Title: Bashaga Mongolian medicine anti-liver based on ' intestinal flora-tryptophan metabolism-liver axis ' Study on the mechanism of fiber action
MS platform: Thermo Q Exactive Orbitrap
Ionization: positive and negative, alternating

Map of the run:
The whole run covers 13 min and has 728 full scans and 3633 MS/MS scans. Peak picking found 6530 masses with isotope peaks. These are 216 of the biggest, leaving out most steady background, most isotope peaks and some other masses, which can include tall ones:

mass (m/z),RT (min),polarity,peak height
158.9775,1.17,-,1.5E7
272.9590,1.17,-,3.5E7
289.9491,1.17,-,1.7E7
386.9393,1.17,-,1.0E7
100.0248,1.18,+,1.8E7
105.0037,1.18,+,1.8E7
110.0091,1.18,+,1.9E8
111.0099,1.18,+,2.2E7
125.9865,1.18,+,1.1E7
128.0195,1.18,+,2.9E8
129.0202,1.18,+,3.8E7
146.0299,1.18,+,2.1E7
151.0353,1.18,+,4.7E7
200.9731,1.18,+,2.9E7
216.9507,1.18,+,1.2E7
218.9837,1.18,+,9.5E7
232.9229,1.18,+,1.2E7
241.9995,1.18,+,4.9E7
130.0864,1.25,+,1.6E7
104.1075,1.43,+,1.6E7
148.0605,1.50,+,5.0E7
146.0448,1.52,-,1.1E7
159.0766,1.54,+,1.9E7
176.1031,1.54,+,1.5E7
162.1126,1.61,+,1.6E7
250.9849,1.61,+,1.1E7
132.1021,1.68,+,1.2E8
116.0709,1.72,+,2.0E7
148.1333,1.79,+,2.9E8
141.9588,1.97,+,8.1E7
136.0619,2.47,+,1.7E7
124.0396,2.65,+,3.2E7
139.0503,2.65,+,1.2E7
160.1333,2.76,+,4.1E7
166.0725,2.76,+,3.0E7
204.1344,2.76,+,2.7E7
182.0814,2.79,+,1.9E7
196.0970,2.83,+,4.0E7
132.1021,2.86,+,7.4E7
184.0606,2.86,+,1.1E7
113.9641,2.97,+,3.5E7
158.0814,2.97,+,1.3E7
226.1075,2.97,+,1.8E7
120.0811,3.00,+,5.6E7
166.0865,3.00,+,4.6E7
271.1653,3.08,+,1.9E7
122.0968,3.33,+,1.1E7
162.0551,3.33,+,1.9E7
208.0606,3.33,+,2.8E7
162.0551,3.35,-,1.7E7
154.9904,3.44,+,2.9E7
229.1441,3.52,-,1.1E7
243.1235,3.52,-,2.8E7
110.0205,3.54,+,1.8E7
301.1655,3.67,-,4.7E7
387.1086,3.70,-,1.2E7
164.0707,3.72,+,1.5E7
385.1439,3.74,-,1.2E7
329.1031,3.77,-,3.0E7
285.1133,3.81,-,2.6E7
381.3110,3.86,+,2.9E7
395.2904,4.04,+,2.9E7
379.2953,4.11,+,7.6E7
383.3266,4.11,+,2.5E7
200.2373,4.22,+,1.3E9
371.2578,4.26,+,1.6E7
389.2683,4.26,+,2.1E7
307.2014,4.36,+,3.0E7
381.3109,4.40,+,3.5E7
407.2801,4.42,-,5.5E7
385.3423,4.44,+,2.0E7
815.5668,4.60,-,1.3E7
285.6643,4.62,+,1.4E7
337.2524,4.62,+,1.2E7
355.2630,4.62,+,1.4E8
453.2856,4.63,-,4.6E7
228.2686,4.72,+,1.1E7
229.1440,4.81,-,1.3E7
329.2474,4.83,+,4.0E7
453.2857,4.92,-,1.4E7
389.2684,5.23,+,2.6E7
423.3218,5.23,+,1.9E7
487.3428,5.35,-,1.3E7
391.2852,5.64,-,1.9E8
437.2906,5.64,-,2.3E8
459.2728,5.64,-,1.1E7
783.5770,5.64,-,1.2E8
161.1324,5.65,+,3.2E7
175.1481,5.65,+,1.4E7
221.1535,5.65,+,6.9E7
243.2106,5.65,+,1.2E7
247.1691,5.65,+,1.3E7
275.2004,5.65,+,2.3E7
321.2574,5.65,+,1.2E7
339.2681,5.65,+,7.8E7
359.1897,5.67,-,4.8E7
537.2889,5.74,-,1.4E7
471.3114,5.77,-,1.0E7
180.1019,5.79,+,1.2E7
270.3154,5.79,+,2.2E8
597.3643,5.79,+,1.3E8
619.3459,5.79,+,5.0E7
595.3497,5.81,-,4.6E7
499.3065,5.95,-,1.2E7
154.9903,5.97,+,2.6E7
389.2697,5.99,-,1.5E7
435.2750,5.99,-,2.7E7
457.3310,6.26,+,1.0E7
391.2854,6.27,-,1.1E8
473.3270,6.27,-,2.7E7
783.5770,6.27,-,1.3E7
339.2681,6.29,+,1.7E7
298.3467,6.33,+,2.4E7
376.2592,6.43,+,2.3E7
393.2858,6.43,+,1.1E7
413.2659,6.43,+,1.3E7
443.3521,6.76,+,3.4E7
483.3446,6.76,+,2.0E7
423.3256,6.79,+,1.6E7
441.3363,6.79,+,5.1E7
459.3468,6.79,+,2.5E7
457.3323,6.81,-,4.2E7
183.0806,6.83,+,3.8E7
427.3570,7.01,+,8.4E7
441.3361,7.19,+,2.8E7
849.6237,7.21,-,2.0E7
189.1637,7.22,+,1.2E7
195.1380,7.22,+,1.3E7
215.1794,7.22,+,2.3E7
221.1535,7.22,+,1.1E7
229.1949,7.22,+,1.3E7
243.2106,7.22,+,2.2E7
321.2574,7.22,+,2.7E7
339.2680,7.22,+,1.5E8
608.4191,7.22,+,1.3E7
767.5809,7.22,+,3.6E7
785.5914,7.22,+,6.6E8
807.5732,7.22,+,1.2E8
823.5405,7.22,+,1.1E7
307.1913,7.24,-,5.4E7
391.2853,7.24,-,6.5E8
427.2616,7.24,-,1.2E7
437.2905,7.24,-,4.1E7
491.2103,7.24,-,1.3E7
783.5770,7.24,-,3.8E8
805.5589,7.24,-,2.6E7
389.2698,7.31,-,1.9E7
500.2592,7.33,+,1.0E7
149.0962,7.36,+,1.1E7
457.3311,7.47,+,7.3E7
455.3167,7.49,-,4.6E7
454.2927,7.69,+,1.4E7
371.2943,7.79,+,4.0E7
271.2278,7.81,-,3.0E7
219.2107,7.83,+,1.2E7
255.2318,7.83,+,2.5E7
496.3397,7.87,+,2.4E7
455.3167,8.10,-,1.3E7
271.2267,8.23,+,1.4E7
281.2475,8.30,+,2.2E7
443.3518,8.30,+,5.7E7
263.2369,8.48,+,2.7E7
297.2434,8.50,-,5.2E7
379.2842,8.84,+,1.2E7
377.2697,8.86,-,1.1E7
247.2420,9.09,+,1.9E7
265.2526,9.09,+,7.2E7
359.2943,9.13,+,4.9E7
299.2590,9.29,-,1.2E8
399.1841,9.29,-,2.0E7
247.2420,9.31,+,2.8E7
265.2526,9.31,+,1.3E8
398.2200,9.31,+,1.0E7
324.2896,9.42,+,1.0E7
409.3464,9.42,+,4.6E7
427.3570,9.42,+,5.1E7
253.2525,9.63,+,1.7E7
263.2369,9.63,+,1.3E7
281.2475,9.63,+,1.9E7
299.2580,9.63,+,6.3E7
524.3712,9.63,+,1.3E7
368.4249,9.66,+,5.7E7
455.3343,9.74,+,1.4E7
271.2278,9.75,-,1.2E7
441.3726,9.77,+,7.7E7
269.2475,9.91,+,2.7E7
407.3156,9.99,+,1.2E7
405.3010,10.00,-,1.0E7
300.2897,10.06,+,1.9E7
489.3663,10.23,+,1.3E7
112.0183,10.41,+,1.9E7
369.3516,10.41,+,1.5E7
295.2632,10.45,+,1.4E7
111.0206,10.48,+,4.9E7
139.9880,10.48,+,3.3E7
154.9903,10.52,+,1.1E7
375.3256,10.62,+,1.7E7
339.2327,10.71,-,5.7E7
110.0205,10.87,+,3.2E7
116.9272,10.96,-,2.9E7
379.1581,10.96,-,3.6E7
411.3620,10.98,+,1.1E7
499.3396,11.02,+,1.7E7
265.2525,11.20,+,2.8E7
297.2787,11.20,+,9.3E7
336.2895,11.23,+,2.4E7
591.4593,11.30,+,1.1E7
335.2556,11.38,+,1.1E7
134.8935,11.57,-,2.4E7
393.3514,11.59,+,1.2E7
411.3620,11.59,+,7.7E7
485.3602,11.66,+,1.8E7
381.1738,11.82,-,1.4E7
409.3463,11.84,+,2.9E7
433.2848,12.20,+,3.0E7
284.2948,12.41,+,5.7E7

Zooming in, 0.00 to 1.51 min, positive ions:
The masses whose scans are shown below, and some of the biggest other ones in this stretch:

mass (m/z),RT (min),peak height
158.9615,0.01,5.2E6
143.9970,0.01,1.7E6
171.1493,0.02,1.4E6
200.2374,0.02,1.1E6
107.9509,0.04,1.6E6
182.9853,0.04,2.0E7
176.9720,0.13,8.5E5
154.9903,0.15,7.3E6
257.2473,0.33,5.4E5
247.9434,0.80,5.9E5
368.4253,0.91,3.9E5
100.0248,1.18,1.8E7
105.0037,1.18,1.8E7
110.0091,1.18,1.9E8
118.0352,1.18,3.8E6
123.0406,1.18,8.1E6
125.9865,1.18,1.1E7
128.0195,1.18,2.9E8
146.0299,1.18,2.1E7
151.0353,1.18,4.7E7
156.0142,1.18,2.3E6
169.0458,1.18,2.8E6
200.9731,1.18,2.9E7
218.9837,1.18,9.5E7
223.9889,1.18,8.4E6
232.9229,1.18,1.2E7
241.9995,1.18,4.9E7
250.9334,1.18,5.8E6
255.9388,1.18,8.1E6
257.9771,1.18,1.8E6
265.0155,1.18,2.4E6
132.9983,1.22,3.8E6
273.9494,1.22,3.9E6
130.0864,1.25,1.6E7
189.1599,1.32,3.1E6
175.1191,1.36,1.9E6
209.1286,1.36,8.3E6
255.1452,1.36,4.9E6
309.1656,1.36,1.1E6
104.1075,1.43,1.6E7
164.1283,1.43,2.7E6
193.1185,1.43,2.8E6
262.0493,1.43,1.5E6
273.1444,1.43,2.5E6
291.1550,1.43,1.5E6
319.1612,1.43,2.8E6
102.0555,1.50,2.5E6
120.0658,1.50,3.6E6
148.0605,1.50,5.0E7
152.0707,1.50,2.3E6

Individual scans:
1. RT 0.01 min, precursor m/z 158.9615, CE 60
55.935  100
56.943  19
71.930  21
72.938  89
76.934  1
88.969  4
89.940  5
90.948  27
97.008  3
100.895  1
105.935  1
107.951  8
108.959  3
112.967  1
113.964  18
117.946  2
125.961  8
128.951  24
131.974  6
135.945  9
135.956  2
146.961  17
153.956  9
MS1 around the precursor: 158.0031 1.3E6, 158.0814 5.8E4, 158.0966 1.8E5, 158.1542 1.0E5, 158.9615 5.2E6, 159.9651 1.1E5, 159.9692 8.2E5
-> Likely salt cluster ion.

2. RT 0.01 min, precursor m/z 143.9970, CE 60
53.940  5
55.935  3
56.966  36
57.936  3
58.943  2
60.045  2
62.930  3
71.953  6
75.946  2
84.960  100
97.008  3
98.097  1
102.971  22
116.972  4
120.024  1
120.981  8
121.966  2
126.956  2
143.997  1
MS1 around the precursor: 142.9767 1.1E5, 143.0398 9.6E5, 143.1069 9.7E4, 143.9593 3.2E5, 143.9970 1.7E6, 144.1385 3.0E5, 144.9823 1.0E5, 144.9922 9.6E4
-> Likely inorganic or metal-containing ion.

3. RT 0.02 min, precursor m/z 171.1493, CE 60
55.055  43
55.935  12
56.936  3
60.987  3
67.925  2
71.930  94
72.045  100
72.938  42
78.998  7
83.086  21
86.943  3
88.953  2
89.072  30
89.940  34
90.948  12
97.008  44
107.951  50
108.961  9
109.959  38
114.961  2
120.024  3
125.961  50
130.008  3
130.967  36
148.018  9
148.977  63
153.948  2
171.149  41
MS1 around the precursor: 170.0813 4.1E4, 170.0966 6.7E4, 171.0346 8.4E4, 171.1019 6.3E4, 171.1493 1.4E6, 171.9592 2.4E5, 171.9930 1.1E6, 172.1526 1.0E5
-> [M+H]+ of C9H18N2O; best candidate, uncertain: 3-Cyclohexyl-1,1-dimethylurea, CN(C)C(=O)NC1CCCCC1. Some main peaks are unassigned, so the spectrum may be mixed.

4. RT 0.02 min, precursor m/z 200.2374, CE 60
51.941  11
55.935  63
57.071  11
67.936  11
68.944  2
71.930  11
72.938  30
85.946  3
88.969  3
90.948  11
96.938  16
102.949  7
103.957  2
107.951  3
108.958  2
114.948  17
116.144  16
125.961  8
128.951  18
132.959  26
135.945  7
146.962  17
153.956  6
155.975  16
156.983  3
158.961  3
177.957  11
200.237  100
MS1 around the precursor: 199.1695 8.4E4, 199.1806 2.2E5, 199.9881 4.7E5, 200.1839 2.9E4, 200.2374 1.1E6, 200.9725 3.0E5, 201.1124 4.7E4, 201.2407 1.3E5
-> Ion formula probably C13H30N+. The call may need more than this one scan. Some main peaks are unassigned, so the spectrum may be mixed.

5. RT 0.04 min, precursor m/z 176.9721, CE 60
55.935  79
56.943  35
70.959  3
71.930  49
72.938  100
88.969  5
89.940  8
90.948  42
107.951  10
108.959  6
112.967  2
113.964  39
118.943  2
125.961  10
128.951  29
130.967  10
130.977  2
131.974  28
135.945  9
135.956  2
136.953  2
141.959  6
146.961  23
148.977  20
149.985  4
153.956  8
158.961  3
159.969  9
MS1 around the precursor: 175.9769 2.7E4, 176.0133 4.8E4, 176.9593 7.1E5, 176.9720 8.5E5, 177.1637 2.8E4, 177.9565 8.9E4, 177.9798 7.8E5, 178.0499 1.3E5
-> Likely inorganic or metal-containing ion.

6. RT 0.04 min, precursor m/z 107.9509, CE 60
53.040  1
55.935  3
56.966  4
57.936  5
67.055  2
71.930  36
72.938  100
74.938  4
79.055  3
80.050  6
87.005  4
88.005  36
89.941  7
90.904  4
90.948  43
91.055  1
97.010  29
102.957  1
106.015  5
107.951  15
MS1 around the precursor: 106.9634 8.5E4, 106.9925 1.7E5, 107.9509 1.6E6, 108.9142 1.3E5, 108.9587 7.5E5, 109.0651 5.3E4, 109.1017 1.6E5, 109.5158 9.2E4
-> Likely inorganic or metal-containing ion.

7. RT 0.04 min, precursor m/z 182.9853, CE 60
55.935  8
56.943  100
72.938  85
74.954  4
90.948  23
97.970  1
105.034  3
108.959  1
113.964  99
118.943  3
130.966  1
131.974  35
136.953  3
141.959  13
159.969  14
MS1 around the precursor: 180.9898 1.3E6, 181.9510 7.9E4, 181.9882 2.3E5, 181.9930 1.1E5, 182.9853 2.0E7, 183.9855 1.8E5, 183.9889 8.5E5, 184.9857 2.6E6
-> Likely inorganic or metal-containing ion.

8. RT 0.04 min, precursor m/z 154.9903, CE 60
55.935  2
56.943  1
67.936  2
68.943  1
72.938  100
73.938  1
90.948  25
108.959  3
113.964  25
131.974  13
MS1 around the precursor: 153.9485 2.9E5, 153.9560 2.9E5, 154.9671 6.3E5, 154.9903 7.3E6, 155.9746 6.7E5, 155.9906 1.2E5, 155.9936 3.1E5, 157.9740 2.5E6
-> Likely inorganic or metal-containing ion.

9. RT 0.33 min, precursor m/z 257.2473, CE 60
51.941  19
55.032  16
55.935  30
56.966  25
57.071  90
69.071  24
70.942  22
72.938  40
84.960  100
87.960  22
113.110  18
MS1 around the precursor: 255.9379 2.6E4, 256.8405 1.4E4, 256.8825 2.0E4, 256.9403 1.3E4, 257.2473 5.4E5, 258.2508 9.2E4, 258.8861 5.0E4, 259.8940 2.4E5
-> C16H33O2+; most likely C16H32O2 as [M+H]+. No structure assigned. Some main peaks are unassigned, so the spectrum may be mixed.

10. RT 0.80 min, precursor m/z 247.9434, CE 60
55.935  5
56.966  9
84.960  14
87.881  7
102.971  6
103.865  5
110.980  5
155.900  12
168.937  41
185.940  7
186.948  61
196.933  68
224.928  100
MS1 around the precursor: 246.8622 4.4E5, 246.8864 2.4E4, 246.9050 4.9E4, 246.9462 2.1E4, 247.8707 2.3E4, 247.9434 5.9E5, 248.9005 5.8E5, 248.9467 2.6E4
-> Likely inorganic or metal-containing ion.

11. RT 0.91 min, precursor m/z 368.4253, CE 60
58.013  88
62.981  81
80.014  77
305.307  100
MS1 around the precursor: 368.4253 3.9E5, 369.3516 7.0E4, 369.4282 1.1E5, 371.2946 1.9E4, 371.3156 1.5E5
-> Ion formula probably C25H54N+. Some main peaks are unassigned, so the spectrum may be mixed.

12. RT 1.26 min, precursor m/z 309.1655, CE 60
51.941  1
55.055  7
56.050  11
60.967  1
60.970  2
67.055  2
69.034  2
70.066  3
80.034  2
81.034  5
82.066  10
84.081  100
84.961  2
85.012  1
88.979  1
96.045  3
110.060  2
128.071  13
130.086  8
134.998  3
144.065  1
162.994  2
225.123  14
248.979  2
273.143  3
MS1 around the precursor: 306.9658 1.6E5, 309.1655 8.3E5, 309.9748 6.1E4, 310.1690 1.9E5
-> [M+H]+ of C12H24N2O7. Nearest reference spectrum fructosyl-lysine, NC(CCCCNCC(=O)C(O)C(O)C(O)CO)C(=O)O; the fit is partial, so an isomer is as likely.
Assigned peaks:
- 130.086: C6H12NO2+ (loss of C6H13NO5)
- 128.071: C6H10NO2+ (loss of C6H15NO5)
- 110.060: C6H8NO+
- 96.045: C5H6NO+
- 84.081: C5H10N+
- 82.066: C5H8N+
- 81.034: C5H5O+
- 70.066: C4H8N+
- 69.034: C4H5O+
- 67.055: C5H7+
- 56.050: C3H6N+
- 55.055: C4H7+

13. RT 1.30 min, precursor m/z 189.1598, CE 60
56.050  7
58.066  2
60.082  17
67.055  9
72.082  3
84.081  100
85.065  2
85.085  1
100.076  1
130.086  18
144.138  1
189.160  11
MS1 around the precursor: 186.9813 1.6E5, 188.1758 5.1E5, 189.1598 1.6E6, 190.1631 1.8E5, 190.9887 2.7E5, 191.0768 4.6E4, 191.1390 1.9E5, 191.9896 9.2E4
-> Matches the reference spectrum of Nepsilon,nepsilon,nepsilon-trimethyllysine. Formula C9H20N2O2, ion [M+H]+, structure C[N+](C)(C)CCCCC(N)C(=O)[O-].
Assigned peaks:
- 189.160: C9H21N2O2+ precursor
- 144.138: C8H18NO+ (loss of CH3NO)
- 130.086: C6H12NO2+ (loss of C3H9N)
- 85.065: C5H9O+ (loss of C4H12N2O)
- 84.081: C5H10N+ (loss of C4H11NO2)
- 67.055: C5H7+
- 60.082: C3H10N+ protonated trimethylamine
- 56.050: C3H6N+ (loss of C6H15NO2)

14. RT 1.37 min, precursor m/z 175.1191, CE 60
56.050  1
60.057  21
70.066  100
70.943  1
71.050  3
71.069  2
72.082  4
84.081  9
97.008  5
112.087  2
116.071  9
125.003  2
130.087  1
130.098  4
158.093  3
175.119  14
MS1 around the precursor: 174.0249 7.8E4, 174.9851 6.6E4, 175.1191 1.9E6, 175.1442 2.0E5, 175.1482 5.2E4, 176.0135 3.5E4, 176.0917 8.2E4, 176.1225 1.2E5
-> Level 2: Arginine | C6H14N4O2 | [M+H]+ | N=C(N)NCCCC(N)C(=O)O.
Assigned peaks:
- 175.119: C6H15N4O2+ precursor
- 130.098: C5H12N3O+ (loss of CH3NO)
- 116.071: C5H10NO2+ (*CCCC(N)C(=O)O)
- 112.087: C5H10N3+ (loss of CH5NO2)
- 72.082: C4H10N+ (loss of C2H5N3O2)
- 71.050: C4H7O+ (loss of C2H8N4O)
- 70.066: C4H8N+ (loss of C2H7N3O2)

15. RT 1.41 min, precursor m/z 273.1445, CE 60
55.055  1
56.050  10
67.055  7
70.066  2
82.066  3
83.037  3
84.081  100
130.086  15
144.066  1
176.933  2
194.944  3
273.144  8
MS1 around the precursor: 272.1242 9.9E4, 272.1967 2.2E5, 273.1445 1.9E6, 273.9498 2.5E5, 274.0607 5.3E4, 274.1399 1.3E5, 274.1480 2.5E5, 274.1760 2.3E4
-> Ion formula C12H21N2O5+; adduct and structure open.
Assigned peaks:
- 273.144: C12H21N2O5+ precursor
- 130.086: C6H12NO2+ (loss of C6H9NO3)
- 84.081: C5H10N+ (loss of C7H11NO5)
- 67.055: C5H7+
- 56.050: C3H6N+

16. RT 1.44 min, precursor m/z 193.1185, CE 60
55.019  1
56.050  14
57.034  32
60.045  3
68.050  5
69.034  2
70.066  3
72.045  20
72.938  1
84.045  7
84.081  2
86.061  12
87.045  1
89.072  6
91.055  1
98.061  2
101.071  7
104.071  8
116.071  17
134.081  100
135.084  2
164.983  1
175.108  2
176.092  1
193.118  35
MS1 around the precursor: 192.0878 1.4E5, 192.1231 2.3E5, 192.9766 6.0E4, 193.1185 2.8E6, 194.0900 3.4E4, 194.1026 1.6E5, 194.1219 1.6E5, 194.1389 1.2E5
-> C7H17N2O4+; most likely C7H16N2O4 as [M+H]+. No structure assigned. Class: Carboxylic acids and derivatives.
Possible structures for C7H16N2O4 [M+H]+ (probability):
- NC(=O)CCNC(CO)(CO)CO: 49%
- none of these: 51%
Assigned peaks:
- 193.118: C7H17N2O4+ precursor
- 134.081: C5H12NO3+ (loss of C2H5NO)
- 116.071: C5H10NO2+ (loss of C2H7NO2)
- 104.071: C4H10NO2+ (loss of C3H7NO2)
- 101.071: C4H9N2O+ (loss of C3H8O3)
- 89.072: C3H9N2O+ (loss of C4H8O3)
- 86.061: C4H8NO+ (loss of C3H9NO3)
- 84.045: C4H6NO+
- 72.045: C3H6NO+ (loss of C4H11NO3)
- 68.050: C4H6N+
- 57.034: C3H5O+ (loss of C4H12N2O3)
- 56.050: C3H6N+ (loss of C4H11NO4)

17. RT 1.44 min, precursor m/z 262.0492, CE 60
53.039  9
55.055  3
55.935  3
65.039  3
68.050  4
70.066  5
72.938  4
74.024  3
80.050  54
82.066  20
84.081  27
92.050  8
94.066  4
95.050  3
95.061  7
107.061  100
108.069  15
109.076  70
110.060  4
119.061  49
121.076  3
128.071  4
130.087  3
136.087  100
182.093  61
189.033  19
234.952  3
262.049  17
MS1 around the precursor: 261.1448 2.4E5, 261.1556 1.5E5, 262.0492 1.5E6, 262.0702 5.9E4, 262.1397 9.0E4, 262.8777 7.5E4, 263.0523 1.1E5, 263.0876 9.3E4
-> C8H12N3O5S+; most likely C8H11N3O5S as [M+H]+. No structure assigned.
Assigned peaks:
- 262.049: C8H12N3O5S+ precursor
- 189.033: C6H9N2O3S+ (loss of C2H3NO2)
- 182.093: C8H12N3O2+ (loss of SO3)
- 136.087: C7H10N3+ (loss of CH2O5S)
- 128.071: C6H10NO2+ (loss of C2H2N2O3S)
- 119.061: C7H7N2+ (loss of CH5NO5S)
- 110.060: C6H8NO+ (loss of C2H4N2O4S)
- 109.076: C6H9N2+ (loss of C2H3NO5S)
- 108.069: C6H8N2+•
- 107.061: C6H7N2+ (loss of C2H5NO5S)
- 95.061: C5H7N2+ (loss of C3H5NO5S)
- 94.066: C6H8N+ (loss of C2H4N2O5S)
- 92.050: C6H6N+ (loss of C2H6N2O5S)
- 84.081: C5H10N+ (loss of C3H2N2O5S)
- 82.066: C5H8N+ (loss of C3H4N2O5S)
- 80.050: C5H6N+ (loss of C3H6N2O5S)
- 70.066: C4H8N+ (loss of C4H4N2O5S)
- 68.050: C4H6N+ (loss of C4H6N2O5S)
- 53.039: C4H5+

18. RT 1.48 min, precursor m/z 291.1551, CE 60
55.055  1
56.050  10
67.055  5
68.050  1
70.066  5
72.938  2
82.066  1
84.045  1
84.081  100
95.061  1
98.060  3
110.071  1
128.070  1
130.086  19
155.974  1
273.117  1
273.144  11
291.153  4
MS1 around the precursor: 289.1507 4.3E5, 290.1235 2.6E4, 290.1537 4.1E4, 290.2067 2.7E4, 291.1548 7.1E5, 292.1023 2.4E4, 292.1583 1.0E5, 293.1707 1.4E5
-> Ion formula C12H23N2O6+; adduct and structure open. Class: Carboxylic acids and derivatives.
Assigned peaks:
- 291.153: C12H23N2O6+ precursor
- 130.086: C6H12NO2+ (loss of C6H11NO4)
- 84.081: C5H10N+
- 70.066: C4H8N+
- 67.055: C5H7+
- 56.050: C3H6N+

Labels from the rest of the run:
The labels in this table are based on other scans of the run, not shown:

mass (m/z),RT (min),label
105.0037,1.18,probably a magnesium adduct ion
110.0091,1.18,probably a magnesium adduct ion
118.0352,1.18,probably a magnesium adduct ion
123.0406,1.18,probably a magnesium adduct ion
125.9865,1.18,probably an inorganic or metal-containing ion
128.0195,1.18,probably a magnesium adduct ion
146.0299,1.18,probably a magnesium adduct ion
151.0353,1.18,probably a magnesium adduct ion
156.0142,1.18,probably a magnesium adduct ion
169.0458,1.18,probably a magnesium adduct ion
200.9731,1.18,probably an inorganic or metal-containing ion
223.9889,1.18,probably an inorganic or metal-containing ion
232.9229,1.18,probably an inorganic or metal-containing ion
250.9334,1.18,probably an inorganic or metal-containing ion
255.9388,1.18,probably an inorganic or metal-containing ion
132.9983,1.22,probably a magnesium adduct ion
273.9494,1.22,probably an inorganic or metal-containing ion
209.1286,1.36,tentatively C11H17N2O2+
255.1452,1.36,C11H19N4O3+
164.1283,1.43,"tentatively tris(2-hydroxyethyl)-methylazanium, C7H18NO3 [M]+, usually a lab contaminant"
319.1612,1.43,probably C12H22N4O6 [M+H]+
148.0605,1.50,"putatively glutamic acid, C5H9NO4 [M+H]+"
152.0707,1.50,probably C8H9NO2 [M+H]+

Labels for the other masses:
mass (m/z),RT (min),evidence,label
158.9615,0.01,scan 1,probably a salt cluster ion
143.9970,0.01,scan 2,probably an inorganic or metal-containing ion
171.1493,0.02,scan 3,"tentatively 3-Cyclohexyl-1,1-dimethylurea, C9H18N2O [M+H]+ (the spectrum may be mixed)"
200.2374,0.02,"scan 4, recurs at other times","tentatively C13H30N+ (the spectrum may be mixed) (perhaps background, or a peak's tail)"
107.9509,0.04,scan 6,probably an inorganic or metal-containing ion
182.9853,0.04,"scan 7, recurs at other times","probably an inorganic or metal-containing ion (perhaps background, or a peak's tail)"
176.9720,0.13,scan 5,probably an inorganic or metal-containing ion
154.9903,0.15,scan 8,probably an inorganic or metal-containing ion
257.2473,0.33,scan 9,probably C16H32O2 [M+H]+ (the spectrum may be mixed)
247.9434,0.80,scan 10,probably an inorganic or metal-containing ion
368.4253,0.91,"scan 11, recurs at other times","tentatively C25H54N+ (the spectrum may be mixed) (perhaps background, or a peak's tail)"
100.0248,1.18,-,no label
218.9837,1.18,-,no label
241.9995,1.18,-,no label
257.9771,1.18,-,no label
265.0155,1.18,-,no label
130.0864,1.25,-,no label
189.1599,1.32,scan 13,"putatively Nepsilon,nepsilon,nepsilon-trimethyllysine, C9H20N2O2 [M+H]+"
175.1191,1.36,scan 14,"putatively Arginine, C6H14N4O2 [M+H]+"
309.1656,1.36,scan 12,"tentatively fructosyl-lysine or an isomer, C12H24N2O7 [M+H]+"
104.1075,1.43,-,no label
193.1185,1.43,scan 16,probably C7H16N2O4 [M+H]+
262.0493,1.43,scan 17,probably C8H11N3O5S [M+H]+
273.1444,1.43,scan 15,C12H21N2O5+
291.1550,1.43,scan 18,C12H23N2O6+
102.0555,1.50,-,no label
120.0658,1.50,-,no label